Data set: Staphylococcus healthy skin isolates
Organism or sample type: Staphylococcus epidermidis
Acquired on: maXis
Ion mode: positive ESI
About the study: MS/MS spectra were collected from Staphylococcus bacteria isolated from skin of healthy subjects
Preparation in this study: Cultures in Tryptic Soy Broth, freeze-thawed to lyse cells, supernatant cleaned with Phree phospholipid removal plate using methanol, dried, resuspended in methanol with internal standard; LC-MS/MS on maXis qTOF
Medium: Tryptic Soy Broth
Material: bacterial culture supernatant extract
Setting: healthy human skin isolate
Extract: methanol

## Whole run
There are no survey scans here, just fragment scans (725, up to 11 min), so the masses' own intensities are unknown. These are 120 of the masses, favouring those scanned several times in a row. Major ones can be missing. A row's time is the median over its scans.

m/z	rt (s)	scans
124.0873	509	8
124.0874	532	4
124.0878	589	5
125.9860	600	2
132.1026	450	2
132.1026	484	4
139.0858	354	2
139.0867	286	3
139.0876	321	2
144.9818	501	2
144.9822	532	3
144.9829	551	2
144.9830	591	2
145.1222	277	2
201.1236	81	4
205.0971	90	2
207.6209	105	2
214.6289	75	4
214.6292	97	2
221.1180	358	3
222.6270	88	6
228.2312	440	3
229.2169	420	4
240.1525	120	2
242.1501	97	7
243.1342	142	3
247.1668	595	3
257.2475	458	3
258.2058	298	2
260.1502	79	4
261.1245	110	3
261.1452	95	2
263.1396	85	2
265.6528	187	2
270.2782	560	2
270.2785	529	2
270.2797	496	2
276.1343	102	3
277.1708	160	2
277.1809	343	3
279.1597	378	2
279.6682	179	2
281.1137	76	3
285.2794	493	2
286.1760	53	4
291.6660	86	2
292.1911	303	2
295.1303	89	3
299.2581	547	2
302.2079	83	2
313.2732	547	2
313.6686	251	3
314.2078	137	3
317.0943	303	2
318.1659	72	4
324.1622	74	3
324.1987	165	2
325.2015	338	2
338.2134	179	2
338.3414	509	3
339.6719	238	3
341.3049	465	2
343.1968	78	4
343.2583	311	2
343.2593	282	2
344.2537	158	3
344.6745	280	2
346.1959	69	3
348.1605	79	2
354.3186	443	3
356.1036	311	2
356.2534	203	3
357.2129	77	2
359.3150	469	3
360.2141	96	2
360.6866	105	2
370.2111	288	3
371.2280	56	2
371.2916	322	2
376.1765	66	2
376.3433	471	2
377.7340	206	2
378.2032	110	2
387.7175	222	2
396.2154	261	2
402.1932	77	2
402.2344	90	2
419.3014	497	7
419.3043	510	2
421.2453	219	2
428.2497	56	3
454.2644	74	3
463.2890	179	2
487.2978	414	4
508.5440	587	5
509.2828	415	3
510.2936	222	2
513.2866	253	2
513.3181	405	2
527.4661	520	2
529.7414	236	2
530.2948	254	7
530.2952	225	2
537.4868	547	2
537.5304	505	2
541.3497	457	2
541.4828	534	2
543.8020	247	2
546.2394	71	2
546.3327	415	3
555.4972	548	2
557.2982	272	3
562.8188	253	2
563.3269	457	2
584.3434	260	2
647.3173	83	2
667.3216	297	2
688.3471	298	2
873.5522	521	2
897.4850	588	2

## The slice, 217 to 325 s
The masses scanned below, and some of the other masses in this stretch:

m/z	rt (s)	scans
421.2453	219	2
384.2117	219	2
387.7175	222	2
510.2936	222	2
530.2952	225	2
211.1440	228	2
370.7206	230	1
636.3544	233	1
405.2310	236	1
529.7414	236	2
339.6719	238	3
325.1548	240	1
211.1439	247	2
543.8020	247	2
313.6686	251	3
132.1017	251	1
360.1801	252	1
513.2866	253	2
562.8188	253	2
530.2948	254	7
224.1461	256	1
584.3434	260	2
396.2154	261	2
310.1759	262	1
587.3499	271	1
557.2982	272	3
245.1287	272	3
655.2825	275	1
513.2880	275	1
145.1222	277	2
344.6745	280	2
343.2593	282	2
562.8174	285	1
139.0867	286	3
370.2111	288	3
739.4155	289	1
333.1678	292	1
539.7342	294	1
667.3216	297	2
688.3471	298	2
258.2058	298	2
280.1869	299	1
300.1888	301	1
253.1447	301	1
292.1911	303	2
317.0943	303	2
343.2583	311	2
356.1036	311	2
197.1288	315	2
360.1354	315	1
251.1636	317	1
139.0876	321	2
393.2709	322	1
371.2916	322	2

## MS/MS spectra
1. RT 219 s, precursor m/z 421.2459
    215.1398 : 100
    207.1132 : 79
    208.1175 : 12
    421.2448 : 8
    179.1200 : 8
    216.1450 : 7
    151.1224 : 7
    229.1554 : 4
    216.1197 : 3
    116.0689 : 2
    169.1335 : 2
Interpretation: Likely formula C21H32N4O5 ([M+H]+, ion C21H33N4O5+). Confidence 0.82. Class: Carboxylic acids and derivatives.
Peak assignments: m/z 151.1224 C9H15N2+ | m/z 207.1132 C11H15N2O2+ | m/z 215.1398 C10H19N2O3+ | m/z 229.1554 C11H21N2O3+ | m/z 421.2448 C21H33N4O5+ precursor

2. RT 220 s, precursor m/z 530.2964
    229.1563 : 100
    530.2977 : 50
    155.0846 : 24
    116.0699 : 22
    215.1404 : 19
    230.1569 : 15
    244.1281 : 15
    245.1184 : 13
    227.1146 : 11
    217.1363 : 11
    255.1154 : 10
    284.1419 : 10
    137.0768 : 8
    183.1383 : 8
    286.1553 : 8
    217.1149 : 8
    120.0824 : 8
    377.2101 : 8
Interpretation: Small ions: 116.0699 C5H10NO2+.

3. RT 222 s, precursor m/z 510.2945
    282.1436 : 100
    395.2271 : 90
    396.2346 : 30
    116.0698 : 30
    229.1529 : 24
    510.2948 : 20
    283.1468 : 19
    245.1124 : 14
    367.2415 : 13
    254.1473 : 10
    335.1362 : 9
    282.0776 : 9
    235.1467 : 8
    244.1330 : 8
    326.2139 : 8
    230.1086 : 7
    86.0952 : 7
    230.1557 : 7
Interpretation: Small ions: 116.0698 C5H10NO2+, 86.0952 C5H12N+.

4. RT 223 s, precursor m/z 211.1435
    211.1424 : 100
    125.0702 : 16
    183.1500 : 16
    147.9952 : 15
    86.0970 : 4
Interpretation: Likely formula C11H18N2O2 ([M+H]+, ion C11H19N2O2+). Confidence 0.78.
Peak assignments: m/z 86.0970 C5H12N+ | m/z 125.0702 C6H9N2O+ (loss of C5H10O) | m/z 183.1500 C10H19N2O+ (loss of CO) | m/z 211.1424 C11H19N2O2+ precursor
Chance of each structure for C11H18N2O2 [M+H]+: Cyclo(proline-leucine), CC(C)CC1NC(=O)C2CCCN2C1=O (36%) | other (64%)

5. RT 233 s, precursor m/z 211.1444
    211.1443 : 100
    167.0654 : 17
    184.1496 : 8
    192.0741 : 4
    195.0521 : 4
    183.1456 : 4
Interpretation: The ion is C11H19N2O2+. This scan alone may not settle the call.

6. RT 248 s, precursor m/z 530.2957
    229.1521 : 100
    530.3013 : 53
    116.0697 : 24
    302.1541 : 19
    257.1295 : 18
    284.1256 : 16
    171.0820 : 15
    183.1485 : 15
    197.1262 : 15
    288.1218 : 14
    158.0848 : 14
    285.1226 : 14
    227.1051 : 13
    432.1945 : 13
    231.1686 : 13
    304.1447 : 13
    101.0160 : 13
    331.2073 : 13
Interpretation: Small ions: 116.0697 C5H10NO2+.

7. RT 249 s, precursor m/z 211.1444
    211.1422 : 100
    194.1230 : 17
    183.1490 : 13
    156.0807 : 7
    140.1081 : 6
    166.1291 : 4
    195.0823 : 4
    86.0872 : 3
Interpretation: The ion is C11H19N2O2+. This scan alone may not settle the call.

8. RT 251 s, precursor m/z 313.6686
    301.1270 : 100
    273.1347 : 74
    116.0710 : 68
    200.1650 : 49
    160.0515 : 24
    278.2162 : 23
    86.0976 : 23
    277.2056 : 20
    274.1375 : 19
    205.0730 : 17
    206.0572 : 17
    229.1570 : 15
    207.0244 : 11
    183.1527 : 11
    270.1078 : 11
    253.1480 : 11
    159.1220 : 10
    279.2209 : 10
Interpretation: Small ions: 86.0976 C5H12N+.

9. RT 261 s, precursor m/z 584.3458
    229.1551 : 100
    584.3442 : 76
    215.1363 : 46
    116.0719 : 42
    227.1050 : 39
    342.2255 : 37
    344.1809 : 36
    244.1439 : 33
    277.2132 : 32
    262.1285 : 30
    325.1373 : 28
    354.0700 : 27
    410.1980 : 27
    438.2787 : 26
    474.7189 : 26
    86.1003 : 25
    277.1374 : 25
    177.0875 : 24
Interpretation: Small ions: 116.0719 C5H10NO2+.

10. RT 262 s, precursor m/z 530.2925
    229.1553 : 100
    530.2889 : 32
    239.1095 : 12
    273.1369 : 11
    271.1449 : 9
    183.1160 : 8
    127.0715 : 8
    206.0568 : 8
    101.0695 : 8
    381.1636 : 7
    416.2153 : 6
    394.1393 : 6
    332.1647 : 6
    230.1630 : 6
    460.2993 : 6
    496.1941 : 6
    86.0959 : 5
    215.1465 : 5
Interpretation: Small ions: 101.0695 C4H9N2O+, 86.0959 C5H12N+.

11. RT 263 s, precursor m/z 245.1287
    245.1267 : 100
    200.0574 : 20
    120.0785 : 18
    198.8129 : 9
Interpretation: Ion formula probably C14H17N2O2+.

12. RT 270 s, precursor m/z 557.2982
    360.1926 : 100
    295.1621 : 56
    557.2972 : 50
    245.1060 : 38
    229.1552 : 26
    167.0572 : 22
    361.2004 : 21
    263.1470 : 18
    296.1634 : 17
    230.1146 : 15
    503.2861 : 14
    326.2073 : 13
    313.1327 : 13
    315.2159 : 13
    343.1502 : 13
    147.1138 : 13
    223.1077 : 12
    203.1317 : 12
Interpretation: Likely formula C29H40N4O7 ([M+H]+, ion C29H41N4O7+). This scan alone may not settle the call. Confidence 0.71.
Peak assignments: m/z 147.1138 C6H15N2O2+ | m/z 167.0572 C6H7N4O2+ | m/z 223.1077 C11H15N2O3+ | m/z 229.1552 C11H21N2O3+ | m/z 313.1327 C16H17N4O3+ | m/z 503.2861 C26H39N4O6+ (loss of C3H2O) | m/z 557.2972 C29H41N4O7+ precursor

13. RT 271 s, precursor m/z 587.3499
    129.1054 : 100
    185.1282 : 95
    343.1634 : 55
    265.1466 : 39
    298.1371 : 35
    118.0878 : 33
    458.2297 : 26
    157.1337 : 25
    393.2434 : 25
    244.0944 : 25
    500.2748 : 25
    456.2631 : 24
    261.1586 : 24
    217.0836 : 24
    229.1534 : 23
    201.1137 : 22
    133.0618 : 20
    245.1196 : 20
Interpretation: Small ions: 118.0878 C5H12NO2+.

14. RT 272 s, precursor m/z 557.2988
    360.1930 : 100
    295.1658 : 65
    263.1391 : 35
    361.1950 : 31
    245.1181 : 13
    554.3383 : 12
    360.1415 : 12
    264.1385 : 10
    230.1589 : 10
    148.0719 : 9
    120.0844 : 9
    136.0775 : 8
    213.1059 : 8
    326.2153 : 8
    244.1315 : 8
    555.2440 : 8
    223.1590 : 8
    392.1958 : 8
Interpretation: Likely formula C29H40N4O7 ([M+H]+, ion C29H41N4O7+). This scan alone may not settle the call. Confidence 0.71.
Peak assignments: m/z 148.0719 C4H10N3O3+ | m/z 213.1059 C6H17N2O6+ | m/z 245.1181 C15H17O3+ | m/z 263.1391 C14H19N2O3+ | m/z 264.1385 C18H18NO+ | m/z 326.2153 C14H32NO7+ | m/z 360.1415 C19H22NO6+

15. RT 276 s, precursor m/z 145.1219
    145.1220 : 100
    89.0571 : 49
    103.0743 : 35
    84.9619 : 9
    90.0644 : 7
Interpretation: Likely formula C8H16O2 ([M+H]+, ion C8H17O2+).

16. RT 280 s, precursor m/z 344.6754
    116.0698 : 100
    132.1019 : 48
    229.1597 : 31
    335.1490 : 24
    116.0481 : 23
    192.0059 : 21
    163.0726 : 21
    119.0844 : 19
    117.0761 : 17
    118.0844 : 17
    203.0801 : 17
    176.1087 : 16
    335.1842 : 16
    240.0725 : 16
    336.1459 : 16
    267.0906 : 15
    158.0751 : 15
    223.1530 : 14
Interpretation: Small ions: 118.0844 C5H12NO2+, 116.0698 C5H10NO2+.

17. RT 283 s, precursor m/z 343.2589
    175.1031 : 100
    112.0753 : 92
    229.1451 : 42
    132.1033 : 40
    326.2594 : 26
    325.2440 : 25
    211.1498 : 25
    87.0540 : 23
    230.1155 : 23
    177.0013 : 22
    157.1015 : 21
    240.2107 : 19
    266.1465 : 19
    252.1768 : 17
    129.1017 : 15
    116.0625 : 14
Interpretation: Small ions: 132.1033 C6H14NO2+, 87.0540 C3H7N2O+.

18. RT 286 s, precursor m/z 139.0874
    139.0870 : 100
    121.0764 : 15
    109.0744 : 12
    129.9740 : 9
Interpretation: Ion formula probably C7H11N2O+. Confidence 0.52.
Peak assignments: m/z 109.0744 C6H9N2+ (loss of CH2O) | m/z 121.0764 C7H9N2+ (loss of H2O) | m/z 139.0870 C7H11N2O+ precursor

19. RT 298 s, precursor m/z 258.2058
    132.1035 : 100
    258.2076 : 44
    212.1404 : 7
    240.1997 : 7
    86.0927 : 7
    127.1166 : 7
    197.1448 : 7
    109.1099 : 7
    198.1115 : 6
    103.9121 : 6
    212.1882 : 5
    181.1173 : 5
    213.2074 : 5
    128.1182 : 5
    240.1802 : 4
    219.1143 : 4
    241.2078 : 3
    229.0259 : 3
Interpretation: Likely formula C14H27NO3 ([M+H]+, ion C14H28NO3+). Confidence 0.92. Class: Carboxylic acids and derivatives. This scan alone may not settle the call.
Peak assignments: m/z 132.1035 C6H14NO2+ | m/z 258.2076 C14H28NO3+ precursor

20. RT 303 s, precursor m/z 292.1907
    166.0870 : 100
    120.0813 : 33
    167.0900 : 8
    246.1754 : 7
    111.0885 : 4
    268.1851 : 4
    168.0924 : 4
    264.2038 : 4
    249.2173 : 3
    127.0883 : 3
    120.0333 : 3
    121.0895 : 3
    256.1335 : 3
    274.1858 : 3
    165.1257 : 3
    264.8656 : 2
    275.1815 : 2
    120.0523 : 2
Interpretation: Likely formula C17H25NO3 ([M+H]+, ion C17H26NO3+). This scan alone may not settle the call. Confidence 0.87.
Peak assignments: m/z 120.0813 C8H10N+ | m/z 166.0870 C9H12NO2+
Chance of each structure for C17H25NO3 [M+H]+: Phe-C8:0, CCCCCCCC(=O)NC(Cc1ccccc1)C(=O)O (23%) | CC(C)CCCCC(=O)NC(Cc1ccccc1)C(=O)O (in silico) (5%) | CCC(C)CCCC(=O)NC(Cc1ccccc1)C(=O)O (in silico) (3%) | other (69%)

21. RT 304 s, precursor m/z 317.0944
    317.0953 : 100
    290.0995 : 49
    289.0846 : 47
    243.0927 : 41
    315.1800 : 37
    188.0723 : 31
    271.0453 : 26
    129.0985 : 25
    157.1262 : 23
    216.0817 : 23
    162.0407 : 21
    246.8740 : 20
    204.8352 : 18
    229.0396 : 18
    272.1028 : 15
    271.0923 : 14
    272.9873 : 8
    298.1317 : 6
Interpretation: Ion formula probably C19H13N2O3+. This scan alone may not settle the call.

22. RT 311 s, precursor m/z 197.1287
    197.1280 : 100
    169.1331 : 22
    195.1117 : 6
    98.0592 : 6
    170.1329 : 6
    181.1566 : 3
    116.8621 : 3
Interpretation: Ion formula probably C10H17N2O2+. Confidence 0.51.
Peak assignments: m/z 98.0592 C5H8NO+ (loss of C5H9NO) | m/z 169.1331 C9H17N2O+ (loss of CO) | m/z 197.1280 C10H17N2O2+ precursor

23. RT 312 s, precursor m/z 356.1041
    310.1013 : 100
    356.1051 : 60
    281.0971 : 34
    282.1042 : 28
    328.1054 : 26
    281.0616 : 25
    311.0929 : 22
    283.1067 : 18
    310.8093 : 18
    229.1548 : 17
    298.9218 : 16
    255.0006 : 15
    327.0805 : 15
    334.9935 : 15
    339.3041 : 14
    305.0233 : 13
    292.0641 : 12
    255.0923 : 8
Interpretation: The ion is C21H14N3O3+. This scan alone may not settle the call.

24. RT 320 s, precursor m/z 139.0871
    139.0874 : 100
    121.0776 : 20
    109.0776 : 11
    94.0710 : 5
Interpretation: Likely formula C7H10N2O ([M+H]+, ion C7H11N2O+). This scan alone may not settle the call. Confidence 0.86.
Peak assignments: m/z 109.0776 C6H9N2+ (loss of CH2O) | m/z 121.0776 C7H9N2+ (loss of H2O) | m/z 139.0874 C7H11N2O+ precursor
Chance of each structure for C7H10N2O [M+H]+: 3-cyclopropyl-4,5-dihydro-1H-pyrazole-5-carbaldehyde, O=CC1CC(C2CC2)=NN1 (25%) | (5-cyclopropyl-1H-imidazol-2-yl)methanol, OCc1ncc(C2CC2)[nH]1 (11%) | (3,5-dimethylpyridazin-4-yl)methanol, Cc1cnnc(C)c1CO (7%) | 2-(6-methylpyrazin-2-yl)ethanol, Cc1cncc(CCO)n1 (3%) | other (54%)

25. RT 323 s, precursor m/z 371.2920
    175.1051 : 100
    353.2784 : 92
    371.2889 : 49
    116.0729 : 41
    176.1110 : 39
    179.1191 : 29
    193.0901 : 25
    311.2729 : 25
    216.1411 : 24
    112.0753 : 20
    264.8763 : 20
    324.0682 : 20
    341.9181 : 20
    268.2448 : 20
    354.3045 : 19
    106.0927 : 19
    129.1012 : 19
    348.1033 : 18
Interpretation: Ion formula probably C20H39N2O4+. This scan alone may not settle the call. Some main peaks are unassigned, so the spectrum may be mixed.

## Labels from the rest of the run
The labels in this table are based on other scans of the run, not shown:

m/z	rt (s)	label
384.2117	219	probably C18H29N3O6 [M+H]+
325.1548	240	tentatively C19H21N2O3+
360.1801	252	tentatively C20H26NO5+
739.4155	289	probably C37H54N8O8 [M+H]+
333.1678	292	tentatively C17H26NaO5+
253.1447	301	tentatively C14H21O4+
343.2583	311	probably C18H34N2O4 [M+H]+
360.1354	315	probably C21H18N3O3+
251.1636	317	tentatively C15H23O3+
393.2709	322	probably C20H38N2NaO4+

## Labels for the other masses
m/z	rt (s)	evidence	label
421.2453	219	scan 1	probably C21H32N4O5 [M+H]+
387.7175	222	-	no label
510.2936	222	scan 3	no label
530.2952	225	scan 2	no label
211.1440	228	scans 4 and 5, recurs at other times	probably C11H18N2O2 [M+H]+ (perhaps background, or a peak's tail)
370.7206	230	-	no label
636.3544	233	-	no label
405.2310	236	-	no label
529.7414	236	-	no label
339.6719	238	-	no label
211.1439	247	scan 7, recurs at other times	probably C11H19N2O2+ (perhaps background, or a peak's tail)
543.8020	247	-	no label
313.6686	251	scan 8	no label
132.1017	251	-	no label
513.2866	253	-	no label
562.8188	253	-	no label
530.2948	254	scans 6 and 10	no label
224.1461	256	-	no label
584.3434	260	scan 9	no label
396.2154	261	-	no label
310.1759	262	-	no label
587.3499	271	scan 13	no label
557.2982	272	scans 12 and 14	probably C29H40N4O7 [M+H]+
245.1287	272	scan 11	tentatively C14H17N2O2+
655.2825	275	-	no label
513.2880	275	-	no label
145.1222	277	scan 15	probably C8H16O2 [M+H]+
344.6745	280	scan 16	no label
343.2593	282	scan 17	no label
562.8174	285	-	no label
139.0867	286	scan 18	tentatively C7H11N2O+
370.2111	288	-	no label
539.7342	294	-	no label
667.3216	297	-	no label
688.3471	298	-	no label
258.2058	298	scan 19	probably C14H27NO3 [M+H]+
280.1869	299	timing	probably [M+Na]+ of the molecule that gives 258.2058 (C14H27NO3)
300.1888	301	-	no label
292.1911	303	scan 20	probably C17H25NO3 [M+H]+
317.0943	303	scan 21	tentatively C19H13N2O3+
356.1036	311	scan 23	probably C21H14N3O3+
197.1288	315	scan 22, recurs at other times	tentatively C10H17N2O2+ (perhaps background, or a peak's tail)
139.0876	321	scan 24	probably C7H10N2O [M+H]+
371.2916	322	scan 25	tentatively C20H39N2O4+ (the spectrum may be mixed)

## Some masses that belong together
- At 298 s, 2 masses probably come from one molecule, C14H27NO3: 258.2058 [M+H]+ and 280.1869 [M+Na]+.